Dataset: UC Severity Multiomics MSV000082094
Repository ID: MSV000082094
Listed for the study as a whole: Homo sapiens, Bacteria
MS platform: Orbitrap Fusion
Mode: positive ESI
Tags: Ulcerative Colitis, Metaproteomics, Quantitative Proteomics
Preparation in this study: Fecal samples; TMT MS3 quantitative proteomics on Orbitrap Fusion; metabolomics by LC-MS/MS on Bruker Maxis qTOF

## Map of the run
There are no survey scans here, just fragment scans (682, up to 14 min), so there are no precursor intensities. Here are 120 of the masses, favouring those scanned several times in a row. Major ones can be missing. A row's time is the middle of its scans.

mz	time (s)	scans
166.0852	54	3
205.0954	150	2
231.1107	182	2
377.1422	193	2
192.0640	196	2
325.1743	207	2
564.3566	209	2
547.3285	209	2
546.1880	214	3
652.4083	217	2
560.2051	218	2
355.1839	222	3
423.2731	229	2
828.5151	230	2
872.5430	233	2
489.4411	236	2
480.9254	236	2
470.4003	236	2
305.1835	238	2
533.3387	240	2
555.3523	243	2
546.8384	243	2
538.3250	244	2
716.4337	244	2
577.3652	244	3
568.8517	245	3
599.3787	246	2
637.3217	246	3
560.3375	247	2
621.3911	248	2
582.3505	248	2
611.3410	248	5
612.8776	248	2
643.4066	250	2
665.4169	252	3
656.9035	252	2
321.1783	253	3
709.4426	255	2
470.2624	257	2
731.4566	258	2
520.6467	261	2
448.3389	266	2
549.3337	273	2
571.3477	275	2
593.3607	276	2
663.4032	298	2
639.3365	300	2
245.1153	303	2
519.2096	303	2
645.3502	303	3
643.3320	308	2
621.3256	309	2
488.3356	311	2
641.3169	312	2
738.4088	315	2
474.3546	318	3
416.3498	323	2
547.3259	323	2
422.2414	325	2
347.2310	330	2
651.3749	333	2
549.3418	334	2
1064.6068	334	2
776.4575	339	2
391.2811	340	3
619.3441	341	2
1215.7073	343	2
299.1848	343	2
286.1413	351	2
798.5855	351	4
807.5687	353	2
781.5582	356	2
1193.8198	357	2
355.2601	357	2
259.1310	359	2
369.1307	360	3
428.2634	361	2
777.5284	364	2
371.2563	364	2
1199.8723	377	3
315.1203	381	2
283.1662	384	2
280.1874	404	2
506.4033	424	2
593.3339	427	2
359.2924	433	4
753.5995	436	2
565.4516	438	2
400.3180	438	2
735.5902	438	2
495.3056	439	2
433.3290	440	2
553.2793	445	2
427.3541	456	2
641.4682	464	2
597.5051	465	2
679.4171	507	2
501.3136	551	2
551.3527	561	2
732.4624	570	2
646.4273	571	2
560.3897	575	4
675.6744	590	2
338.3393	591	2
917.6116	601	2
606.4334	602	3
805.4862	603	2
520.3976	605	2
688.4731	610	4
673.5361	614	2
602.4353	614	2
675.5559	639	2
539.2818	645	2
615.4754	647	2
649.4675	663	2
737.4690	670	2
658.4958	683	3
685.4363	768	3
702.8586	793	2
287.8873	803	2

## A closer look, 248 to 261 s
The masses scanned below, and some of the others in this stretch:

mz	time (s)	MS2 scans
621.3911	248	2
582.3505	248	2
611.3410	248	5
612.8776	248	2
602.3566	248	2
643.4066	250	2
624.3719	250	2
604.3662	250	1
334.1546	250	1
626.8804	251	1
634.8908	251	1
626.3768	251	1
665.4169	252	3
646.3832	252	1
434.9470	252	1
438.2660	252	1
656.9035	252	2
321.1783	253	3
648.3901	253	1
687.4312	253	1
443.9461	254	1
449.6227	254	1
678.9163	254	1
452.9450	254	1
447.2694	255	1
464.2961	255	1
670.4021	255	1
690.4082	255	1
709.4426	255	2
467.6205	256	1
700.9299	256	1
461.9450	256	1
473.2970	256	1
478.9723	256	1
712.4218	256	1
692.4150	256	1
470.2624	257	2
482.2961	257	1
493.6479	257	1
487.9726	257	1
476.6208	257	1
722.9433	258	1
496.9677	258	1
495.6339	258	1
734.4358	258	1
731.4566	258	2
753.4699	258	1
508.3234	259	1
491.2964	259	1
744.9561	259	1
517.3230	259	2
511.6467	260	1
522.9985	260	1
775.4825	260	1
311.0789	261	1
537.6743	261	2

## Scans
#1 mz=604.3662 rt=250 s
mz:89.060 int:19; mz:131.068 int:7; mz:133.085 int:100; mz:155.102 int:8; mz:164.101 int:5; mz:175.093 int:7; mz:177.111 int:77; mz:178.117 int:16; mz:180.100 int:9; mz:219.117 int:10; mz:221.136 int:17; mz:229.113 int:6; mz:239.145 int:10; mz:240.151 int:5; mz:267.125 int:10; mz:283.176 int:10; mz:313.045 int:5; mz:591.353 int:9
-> Best ion formula, uncertain: C30H54NO11+. Confidence 0.54.
Peaks:
- m/z 89.060 C4H9O2+
- m/z 131.068 C6H11O3+
- m/z 133.085 C6H13O3+
- m/z 177.111 C8H17O4+
- m/z 180.100 C10H14NO2+
- m/z 219.117 C17H15+
- m/z 221.136 C10H21O5+

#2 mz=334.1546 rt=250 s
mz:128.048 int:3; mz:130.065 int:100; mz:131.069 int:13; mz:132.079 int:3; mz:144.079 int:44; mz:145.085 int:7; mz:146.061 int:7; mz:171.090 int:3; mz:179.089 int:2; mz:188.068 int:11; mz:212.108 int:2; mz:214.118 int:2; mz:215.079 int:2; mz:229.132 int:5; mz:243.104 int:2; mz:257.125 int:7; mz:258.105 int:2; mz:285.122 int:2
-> Tentatively O=C(O)C(Cc1c[nH]c2ccccc12)NCc1c[nH]c2ccccc12 (C20H19N3O2, [M+H]+). Confidence 0.63. Likely class: Indoles and derivatives.
Candidates for C20H19N3O2 [M+H]+, with the chance of each:
- O=C(O)C(Cc1c[nH]c2ccccc12)NCc1c[nH]c2ccccc12: 0.63
- other: 0.37
Peaks:
- m/z 130.065 C9H8N+
- m/z 144.079 C10H10N+
- m/z 229.132 C14H17N2O+

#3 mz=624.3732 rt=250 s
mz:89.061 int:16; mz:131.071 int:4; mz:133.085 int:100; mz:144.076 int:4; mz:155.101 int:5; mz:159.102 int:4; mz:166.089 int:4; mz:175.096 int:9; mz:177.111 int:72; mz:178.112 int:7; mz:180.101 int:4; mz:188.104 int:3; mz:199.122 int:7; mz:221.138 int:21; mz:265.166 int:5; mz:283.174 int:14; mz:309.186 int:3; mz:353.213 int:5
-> By mass alone: 89.061 C4H9O2+. Often a marker: 89.061 (polyethylene glycol unit); isomers are possible. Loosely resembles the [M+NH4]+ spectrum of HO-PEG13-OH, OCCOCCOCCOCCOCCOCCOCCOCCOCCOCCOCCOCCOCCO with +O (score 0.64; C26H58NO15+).

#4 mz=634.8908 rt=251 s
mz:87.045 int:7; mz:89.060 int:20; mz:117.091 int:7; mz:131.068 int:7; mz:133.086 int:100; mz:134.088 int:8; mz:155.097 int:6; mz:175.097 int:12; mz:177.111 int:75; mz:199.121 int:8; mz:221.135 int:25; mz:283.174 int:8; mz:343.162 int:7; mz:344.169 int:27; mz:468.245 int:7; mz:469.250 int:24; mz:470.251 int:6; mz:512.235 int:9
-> By mass alone: 89.060 C4H9O2+, 87.045 C4H7O2+. Often a marker: 89.060 (polyethylene glycol unit); isomers are possible.

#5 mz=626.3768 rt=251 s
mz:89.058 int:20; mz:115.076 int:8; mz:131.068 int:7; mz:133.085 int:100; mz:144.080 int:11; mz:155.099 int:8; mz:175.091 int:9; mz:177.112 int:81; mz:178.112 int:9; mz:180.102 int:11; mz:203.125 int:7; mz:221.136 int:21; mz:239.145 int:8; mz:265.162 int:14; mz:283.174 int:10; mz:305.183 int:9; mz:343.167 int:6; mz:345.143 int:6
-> By mass alone: 115.076 C6H11O2+, 89.058 C4H9O2+. Often a marker: 89.058 (polyethylene glycol unit); isomers are possible.

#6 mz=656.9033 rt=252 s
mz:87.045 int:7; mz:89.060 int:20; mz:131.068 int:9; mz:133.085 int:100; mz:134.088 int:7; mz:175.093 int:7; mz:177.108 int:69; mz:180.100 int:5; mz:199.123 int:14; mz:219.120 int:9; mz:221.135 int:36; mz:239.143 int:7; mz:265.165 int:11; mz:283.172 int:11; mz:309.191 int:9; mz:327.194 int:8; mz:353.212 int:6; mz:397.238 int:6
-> By mass alone: 89.060 C4H9O2+, 87.045 C4H7O2+. Often a marker: 89.060 (polyethylene glycol unit); isomers are possible.

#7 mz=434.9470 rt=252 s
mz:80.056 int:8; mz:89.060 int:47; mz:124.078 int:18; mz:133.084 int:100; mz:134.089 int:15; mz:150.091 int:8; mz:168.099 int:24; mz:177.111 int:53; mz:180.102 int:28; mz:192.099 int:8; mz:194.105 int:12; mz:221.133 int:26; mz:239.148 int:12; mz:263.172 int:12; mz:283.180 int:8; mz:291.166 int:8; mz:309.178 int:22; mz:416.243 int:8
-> By mass alone: 89.060 C4H9O2+. Often a marker: 89.060 (polyethylene glycol unit); isomers are possible.

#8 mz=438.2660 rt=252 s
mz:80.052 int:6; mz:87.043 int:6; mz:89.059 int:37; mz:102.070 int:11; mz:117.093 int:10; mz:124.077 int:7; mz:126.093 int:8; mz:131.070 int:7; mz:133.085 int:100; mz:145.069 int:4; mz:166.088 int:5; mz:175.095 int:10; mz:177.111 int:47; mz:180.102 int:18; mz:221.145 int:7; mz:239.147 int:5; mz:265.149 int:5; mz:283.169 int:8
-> By mass alone: 89.059 C4H9O2+, 87.043 C4H7O2+. Often a marker: 89.059 (polyethylene glycol unit); isomers are possible.

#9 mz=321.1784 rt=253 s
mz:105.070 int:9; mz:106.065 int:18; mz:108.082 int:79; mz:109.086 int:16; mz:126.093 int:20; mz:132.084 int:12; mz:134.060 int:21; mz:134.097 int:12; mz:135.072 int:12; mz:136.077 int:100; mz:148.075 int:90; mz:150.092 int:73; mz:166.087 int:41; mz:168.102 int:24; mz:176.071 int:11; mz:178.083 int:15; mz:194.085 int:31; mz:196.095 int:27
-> Likely formula C17H24N2O4 ([M+H]+, ion C17H25N2O4+). A better scan would help confirm this. Confidence 0.76.
Peaks:
- m/z 105.070 C8H9+
- m/z 106.065 C7H8N+
- m/z 108.082 C7H10N+
- m/z 134.060 C8H8NO+
- m/z 134.097 C9H12N+
- m/z 136.077 C8H10NO+
- m/z 148.075 C9H10NO+
- m/z 166.087 C9H12NO2+
- m/z 168.102 C9H14NO2+
- m/z 176.071 C10H10NO2+
- m/z 196.095 C10H14NO3+

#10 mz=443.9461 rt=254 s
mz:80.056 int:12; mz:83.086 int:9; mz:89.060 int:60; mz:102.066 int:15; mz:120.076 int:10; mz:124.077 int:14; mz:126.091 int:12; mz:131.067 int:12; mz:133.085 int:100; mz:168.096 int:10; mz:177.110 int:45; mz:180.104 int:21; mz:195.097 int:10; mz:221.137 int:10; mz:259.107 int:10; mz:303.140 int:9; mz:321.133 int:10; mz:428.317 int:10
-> By mass alone: 89.060 C4H9O2+, 83.086 C6H11+. Often a marker: 89.060 (polyethylene glycol unit); isomers are possible.

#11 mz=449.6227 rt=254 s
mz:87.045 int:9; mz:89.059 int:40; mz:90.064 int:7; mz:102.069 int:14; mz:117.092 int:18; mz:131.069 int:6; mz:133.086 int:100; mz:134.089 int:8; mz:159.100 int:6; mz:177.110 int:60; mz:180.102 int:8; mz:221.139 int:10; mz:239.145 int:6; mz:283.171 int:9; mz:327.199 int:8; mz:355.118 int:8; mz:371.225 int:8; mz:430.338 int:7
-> By mass alone: 117.092 C6H13O2+, 89.059 C4H9O2+, 87.045 C4H7O2+. Often a marker: 89.059 (polyethylene glycol unit); isomers are possible.

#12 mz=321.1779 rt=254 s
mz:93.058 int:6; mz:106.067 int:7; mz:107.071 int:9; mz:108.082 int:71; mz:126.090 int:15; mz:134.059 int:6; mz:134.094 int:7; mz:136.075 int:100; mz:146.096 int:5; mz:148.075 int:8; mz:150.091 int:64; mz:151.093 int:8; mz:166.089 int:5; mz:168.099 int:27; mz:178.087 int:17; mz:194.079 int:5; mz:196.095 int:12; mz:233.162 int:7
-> Likely formula C17H24N2O4 ([M+H]+, ion C17H25N2O4+). Confidence 0.83.
Peaks:
- m/z 107.071 C4H11O3+
- m/z 108.082 C7H10N+
- m/z 126.090 C7H12NO+
- m/z 134.059 C8H8NO+
- m/z 136.075 C8H10NO+
- m/z 146.096 C10H12N+
- m/z 148.075 C9H10NO+
- m/z 150.091 C9H12NO+
- m/z 178.087 C10H12NO2+
- m/z 194.079 C10H12NO3+
- m/z 196.095 C10H14NO3+
- m/z 233.162 C14H21N2O+ (loss of C3H4O3)

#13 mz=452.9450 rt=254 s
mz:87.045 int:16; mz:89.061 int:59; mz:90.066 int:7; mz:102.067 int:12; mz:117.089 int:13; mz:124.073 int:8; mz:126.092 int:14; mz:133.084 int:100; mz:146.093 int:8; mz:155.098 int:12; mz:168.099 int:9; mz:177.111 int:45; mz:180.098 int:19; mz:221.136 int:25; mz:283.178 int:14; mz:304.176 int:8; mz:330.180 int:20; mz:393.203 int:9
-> By mass alone: 126.092 C7H12NO+, 87.045 C4H7O2+.

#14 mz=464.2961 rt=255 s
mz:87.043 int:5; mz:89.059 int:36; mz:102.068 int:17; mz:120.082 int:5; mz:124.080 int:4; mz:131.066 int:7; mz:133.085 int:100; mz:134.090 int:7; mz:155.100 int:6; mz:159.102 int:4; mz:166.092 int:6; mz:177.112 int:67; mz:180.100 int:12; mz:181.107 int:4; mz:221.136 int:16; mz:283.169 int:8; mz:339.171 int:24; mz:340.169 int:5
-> By mass alone: 89.059 C4H9O2+, 87.043 C4H7O2+. Often a marker: 89.059 (polyethylene glycol unit); isomers are possible.

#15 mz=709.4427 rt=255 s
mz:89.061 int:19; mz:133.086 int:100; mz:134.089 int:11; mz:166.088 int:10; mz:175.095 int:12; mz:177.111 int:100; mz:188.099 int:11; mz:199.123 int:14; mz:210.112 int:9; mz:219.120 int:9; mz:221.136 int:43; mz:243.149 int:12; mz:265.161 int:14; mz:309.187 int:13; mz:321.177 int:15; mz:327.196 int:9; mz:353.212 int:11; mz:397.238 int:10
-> By mass alone: 89.061 C4H9O2+. Often a marker: 89.061 (polyethylene glycol unit); isomers are possible.

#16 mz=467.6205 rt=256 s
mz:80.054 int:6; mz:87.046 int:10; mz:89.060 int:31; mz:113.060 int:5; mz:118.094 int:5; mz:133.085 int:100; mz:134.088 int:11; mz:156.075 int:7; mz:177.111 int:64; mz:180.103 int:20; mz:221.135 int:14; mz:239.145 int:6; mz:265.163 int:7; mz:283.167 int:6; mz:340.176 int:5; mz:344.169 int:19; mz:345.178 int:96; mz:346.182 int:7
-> By mass alone: 113.060 C6H9O2+, 89.060 C4H9O2+. Often a marker: 89.060 (polyethylene glycol unit); isomers are possible.

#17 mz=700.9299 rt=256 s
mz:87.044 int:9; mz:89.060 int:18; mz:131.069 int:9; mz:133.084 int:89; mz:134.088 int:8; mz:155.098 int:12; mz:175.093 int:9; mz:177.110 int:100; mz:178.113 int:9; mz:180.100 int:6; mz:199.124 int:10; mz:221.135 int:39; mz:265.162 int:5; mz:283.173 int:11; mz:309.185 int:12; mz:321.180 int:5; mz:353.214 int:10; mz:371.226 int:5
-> By mass alone: 89.060 C4H9O2+, 87.044 C4H7O2+. Often a marker: 89.060 (polyethylene glycol unit); isomers are possible.

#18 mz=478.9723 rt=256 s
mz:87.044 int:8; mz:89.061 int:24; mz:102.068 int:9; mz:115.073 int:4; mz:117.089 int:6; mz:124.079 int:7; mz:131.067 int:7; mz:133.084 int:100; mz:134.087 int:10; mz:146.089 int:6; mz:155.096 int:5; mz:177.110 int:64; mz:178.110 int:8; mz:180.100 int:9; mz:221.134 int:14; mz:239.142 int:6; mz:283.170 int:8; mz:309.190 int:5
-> By mass alone: 89.061 C4H9O2+, 87.044 C4H7O2+. Often a marker: 89.061 (polyethylene glycol unit); isomers are possible.

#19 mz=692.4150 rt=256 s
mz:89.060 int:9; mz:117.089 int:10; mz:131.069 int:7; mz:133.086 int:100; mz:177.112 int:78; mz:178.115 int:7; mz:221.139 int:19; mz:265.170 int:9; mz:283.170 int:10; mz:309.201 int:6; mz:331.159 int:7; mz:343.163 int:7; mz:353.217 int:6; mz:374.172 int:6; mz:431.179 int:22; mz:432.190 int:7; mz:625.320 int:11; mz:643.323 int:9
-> Best ion formula, uncertain: C34H62NO13+. Confidence 0.52.
Peaks:
- m/z 89.060 C4H9O2+
- m/z 131.069 C6H11O3+
- m/z 133.086 C6H13O3+
- m/z 177.112 C8H17O4+
- m/z 221.139 C10H21O5+
- m/z 283.170 C19H23O2+
- m/z 331.159 C12H27O10+
- m/z 353.217 C16H33O8+
- m/z 374.172 C24H24NO3+

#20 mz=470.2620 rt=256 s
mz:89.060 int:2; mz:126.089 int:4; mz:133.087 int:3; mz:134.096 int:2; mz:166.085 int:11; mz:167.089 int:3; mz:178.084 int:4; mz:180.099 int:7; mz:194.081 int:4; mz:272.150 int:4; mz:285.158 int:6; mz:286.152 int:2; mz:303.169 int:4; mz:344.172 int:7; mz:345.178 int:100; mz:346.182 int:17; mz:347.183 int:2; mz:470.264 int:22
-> Best ion formula, uncertain: C26H36N3O5+. A better scan would help confirm this. Confidence 0.69.
Peaks:
- m/z 166.085 C9H12NO2+
- m/z 194.081 C10H12NO3+
- m/z 285.158 C17H21N2O2+
- m/z 345.178 C19H25N2O4+
- m/z 470.264 C26H36N3O5+ (precursor)

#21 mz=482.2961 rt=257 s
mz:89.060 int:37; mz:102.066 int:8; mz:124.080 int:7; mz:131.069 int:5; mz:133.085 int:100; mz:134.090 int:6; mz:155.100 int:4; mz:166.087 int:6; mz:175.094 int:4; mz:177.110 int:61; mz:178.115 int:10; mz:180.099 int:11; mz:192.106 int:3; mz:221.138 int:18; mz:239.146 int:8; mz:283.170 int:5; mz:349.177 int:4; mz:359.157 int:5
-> Best ion formula, uncertain: C22H44NO10+. The call may need more than this one scan. Confidence 0.59.
Peaks:
- m/z 89.060 C4H9O2+
- m/z 131.069 C6H11O3+
- m/z 133.085 C6H13O3+
- m/z 177.110 C8H17O4+
- m/z 221.138 C10H21O5+

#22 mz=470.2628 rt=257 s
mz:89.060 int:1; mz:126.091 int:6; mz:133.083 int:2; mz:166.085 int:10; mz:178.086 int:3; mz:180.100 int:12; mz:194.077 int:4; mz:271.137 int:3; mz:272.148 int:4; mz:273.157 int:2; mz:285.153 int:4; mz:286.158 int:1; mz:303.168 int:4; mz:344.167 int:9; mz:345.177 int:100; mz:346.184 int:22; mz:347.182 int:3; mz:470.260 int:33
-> Best ion formula, uncertain: C26H36N3O5+. A better scan would help confirm this. Confidence 0.72.
Peaks:
- m/z 126.091 C7H12NO+
- m/z 166.085 C9H12NO2+
- m/z 180.100 C10H14NO2+
- m/z 194.077 C5H12N3O5+
- m/z 272.148 C13H22NO5+
- m/z 303.168 C17H23N2O3+
- m/z 345.177 C19H25N2O4+
- m/z 470.260 C26H36N3O5+ (precursor)

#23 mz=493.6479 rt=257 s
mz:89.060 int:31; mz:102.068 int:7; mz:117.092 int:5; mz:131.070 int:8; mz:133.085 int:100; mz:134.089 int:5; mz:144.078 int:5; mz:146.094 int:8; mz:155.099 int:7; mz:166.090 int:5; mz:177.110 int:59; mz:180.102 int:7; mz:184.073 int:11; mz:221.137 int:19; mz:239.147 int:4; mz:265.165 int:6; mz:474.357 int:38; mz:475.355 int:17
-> By mass alone: 117.092 C6H13O2+, 89.060 C4H9O2+. Often a marker: 89.060 (polyethylene glycol unit); isomers are possible.

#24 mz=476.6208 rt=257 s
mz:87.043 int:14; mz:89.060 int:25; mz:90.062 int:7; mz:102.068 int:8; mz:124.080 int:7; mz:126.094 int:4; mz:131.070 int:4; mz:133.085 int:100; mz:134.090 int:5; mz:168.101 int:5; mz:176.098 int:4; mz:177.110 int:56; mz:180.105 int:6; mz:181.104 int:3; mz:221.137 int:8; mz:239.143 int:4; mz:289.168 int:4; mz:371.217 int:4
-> By mass alone: 89.060 C4H9O2+, 87.043 C4H7O2+. Often a marker: 89.060 (polyethylene glycol unit); isomers are possible.

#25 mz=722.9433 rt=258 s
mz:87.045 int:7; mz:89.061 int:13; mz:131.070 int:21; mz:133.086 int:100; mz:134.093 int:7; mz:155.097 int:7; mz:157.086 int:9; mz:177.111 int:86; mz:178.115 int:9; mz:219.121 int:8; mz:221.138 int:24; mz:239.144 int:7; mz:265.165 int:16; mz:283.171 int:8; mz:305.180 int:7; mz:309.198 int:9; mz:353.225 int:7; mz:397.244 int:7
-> By mass alone: 89.061 C4H9O2+, 87.045 C4H7O2+.

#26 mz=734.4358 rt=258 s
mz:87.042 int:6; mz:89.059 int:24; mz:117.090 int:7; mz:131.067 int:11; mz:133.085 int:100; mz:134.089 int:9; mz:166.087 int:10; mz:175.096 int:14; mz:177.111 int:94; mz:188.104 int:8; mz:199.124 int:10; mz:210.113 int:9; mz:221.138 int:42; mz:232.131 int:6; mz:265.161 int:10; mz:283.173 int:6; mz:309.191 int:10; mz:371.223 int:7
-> By mass alone: 89.059 C4H9O2+, 87.042 C4H7O2+. Often a marker: 89.059 (polyethylene glycol unit); isomers are possible.

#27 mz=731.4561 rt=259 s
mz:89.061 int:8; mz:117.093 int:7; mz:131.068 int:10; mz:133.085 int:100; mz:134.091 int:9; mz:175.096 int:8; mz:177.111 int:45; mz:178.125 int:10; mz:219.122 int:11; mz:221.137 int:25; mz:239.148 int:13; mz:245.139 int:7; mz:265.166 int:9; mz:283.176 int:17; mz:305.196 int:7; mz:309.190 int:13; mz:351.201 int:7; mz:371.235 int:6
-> Best ion formula, uncertain: C40H69NaO8P+. The call may need more than this one scan. Confidence 0.56.
Candidates for C40H69O8P [M+Na]+, with the chance of each:
- CCC=CCC=CCC=CCCCCCCCC(=O)OC(COC(=O)CCCCCCCC=CCC=CCCCCC)COP(=O)(O)OC: 0.25
- CCC=CCC=CCC=CCCCCCCCCCC(=O)OC(COC(=O)CCCCCCCC=CCC=CCCC)COP(=O)(O)OC: 0.06
- CCC=CCC=CCC=CCC=CCCCCCCCCC(=O)OC(COC(=O)CCCCCCCC=CCCCC)COP(=O)(O)OC: 0.03
- CCC=CCC=CCC=CCCCCCC(=O)OC(COC(=O)CCCCCCCCCC=CCC=CCCCCC)COP(=O)(O)OC: 0.03
- other: 0.63
Peaks:
- m/z 175.096 C8H15O4+
- m/z 219.122 C10H19O5+
- m/z 245.139 C12H21O5+

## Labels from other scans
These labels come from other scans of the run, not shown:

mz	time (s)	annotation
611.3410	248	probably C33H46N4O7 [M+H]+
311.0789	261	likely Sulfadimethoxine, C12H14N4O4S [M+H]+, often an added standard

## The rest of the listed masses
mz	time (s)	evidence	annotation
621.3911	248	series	likely an ethoxylated polymer, in a series 44.026 Da apart in neutral mass
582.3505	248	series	likely an ethoxylated polymer, in a series 44.026 Da apart in neutral mass
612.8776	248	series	likely an ethoxylated polymer, in a series 44.026 Da apart in neutral mass
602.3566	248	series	likely an ethoxylated polymer, in a series 44.026 Da apart in neutral mass
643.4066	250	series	likely an ethoxylated polymer, in a series 44.026 Da apart in neutral mass
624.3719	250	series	likely an ethoxylated polymer, in a series 44.026 Da apart in neutral mass
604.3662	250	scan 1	tentatively C30H54NO11+, in a PEG-type series, so probably a contaminant
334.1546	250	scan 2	tentatively O=C(O)C(Cc1c[nH]c2ccccc12)NCc1c[nH]c2ccccc12, C20H19N3O2 [M+H]+
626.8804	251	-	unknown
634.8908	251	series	likely an ethoxylated polymer, in a series 44.026 Da apart in neutral mass
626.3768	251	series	likely an ethoxylated polymer, in a series 44.026 Da apart in neutral mass
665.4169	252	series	likely an ethoxylated polymer, in a series 44.026 Da apart in neutral mass
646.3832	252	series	likely an ethoxylated polymer, in a series 44.026 Da apart in neutral mass
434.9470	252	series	likely an ethoxylated polymer, in a series 44.026 Da apart in neutral mass
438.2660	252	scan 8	unknown
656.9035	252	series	likely an ethoxylated polymer, in a series 44.026 Da apart in neutral mass
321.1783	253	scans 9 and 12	probably C17H24N2O4 [M+H]+
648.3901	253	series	likely an ethoxylated polymer, in a series 44.026 Da apart in neutral mass
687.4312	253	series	likely an ethoxylated polymer, in a series 44.026 Da apart in neutral mass
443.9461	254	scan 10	unknown
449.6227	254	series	likely an ethoxylated polymer, in a series 44.026 Da apart in neutral mass
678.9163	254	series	likely an ethoxylated polymer, in a series 44.026 Da apart in neutral mass
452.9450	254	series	likely an ethoxylated polymer, in a series 44.026 Da apart in neutral mass
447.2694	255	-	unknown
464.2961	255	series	likely an ethoxylated polymer, in a series 44.026 Da apart in neutral mass
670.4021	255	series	likely an ethoxylated polymer, in a series 44.026 Da apart in neutral mass
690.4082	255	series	likely an ethoxylated polymer, in a series 44.026 Da apart in neutral mass
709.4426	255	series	likely an ethoxylated polymer, in a series 44.026 Da apart in neutral mass
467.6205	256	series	likely an ethoxylated polymer, in a series 44.026 Da apart in neutral mass
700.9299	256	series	likely an ethoxylated polymer, in a series 44.026 Da apart in neutral mass
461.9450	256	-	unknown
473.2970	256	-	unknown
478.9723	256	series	likely an ethoxylated polymer, in a series 44.026 Da apart in neutral mass
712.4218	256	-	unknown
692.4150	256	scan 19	tentatively C34H62NO13+, in a PEG-type series, so probably a contaminant
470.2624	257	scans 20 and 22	tentatively C26H36N3O5+
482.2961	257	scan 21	tentatively C22H44NO10+, in a PEG-type series, so probably a contaminant
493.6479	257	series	likely an ethoxylated polymer, in a series 44.026 Da apart in neutral mass
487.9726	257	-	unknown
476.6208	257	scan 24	unknown
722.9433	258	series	likely an ethoxylated polymer, in a series 44.026 Da apart in neutral mass
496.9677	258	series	likely an ethoxylated polymer, in a series 44.026 Da apart in neutral mass
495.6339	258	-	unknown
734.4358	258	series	likely an ethoxylated polymer, in a series 44.026 Da apart in neutral mass
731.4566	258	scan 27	tentatively C40H69NaO8P+, in a PEG-type series, so probably a contaminant
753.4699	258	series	likely an ethoxylated polymer, in a series 44.026 Da apart in neutral mass
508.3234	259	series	likely an ethoxylated polymer, in a series 44.026 Da apart in neutral mass
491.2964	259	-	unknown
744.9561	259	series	likely an ethoxylated polymer, in a series 44.026 Da apart in neutral mass
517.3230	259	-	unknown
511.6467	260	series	likely an ethoxylated polymer, in a series 44.026 Da apart in neutral mass
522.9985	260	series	likely an ethoxylated polymer, in a series 44.026 Da apart in neutral mass
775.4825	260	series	likely an ethoxylated polymer, in a series 44.026 Da apart in neutral mass
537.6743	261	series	likely an ethoxylated polymer, in a series 44.026 Da apart in neutral mass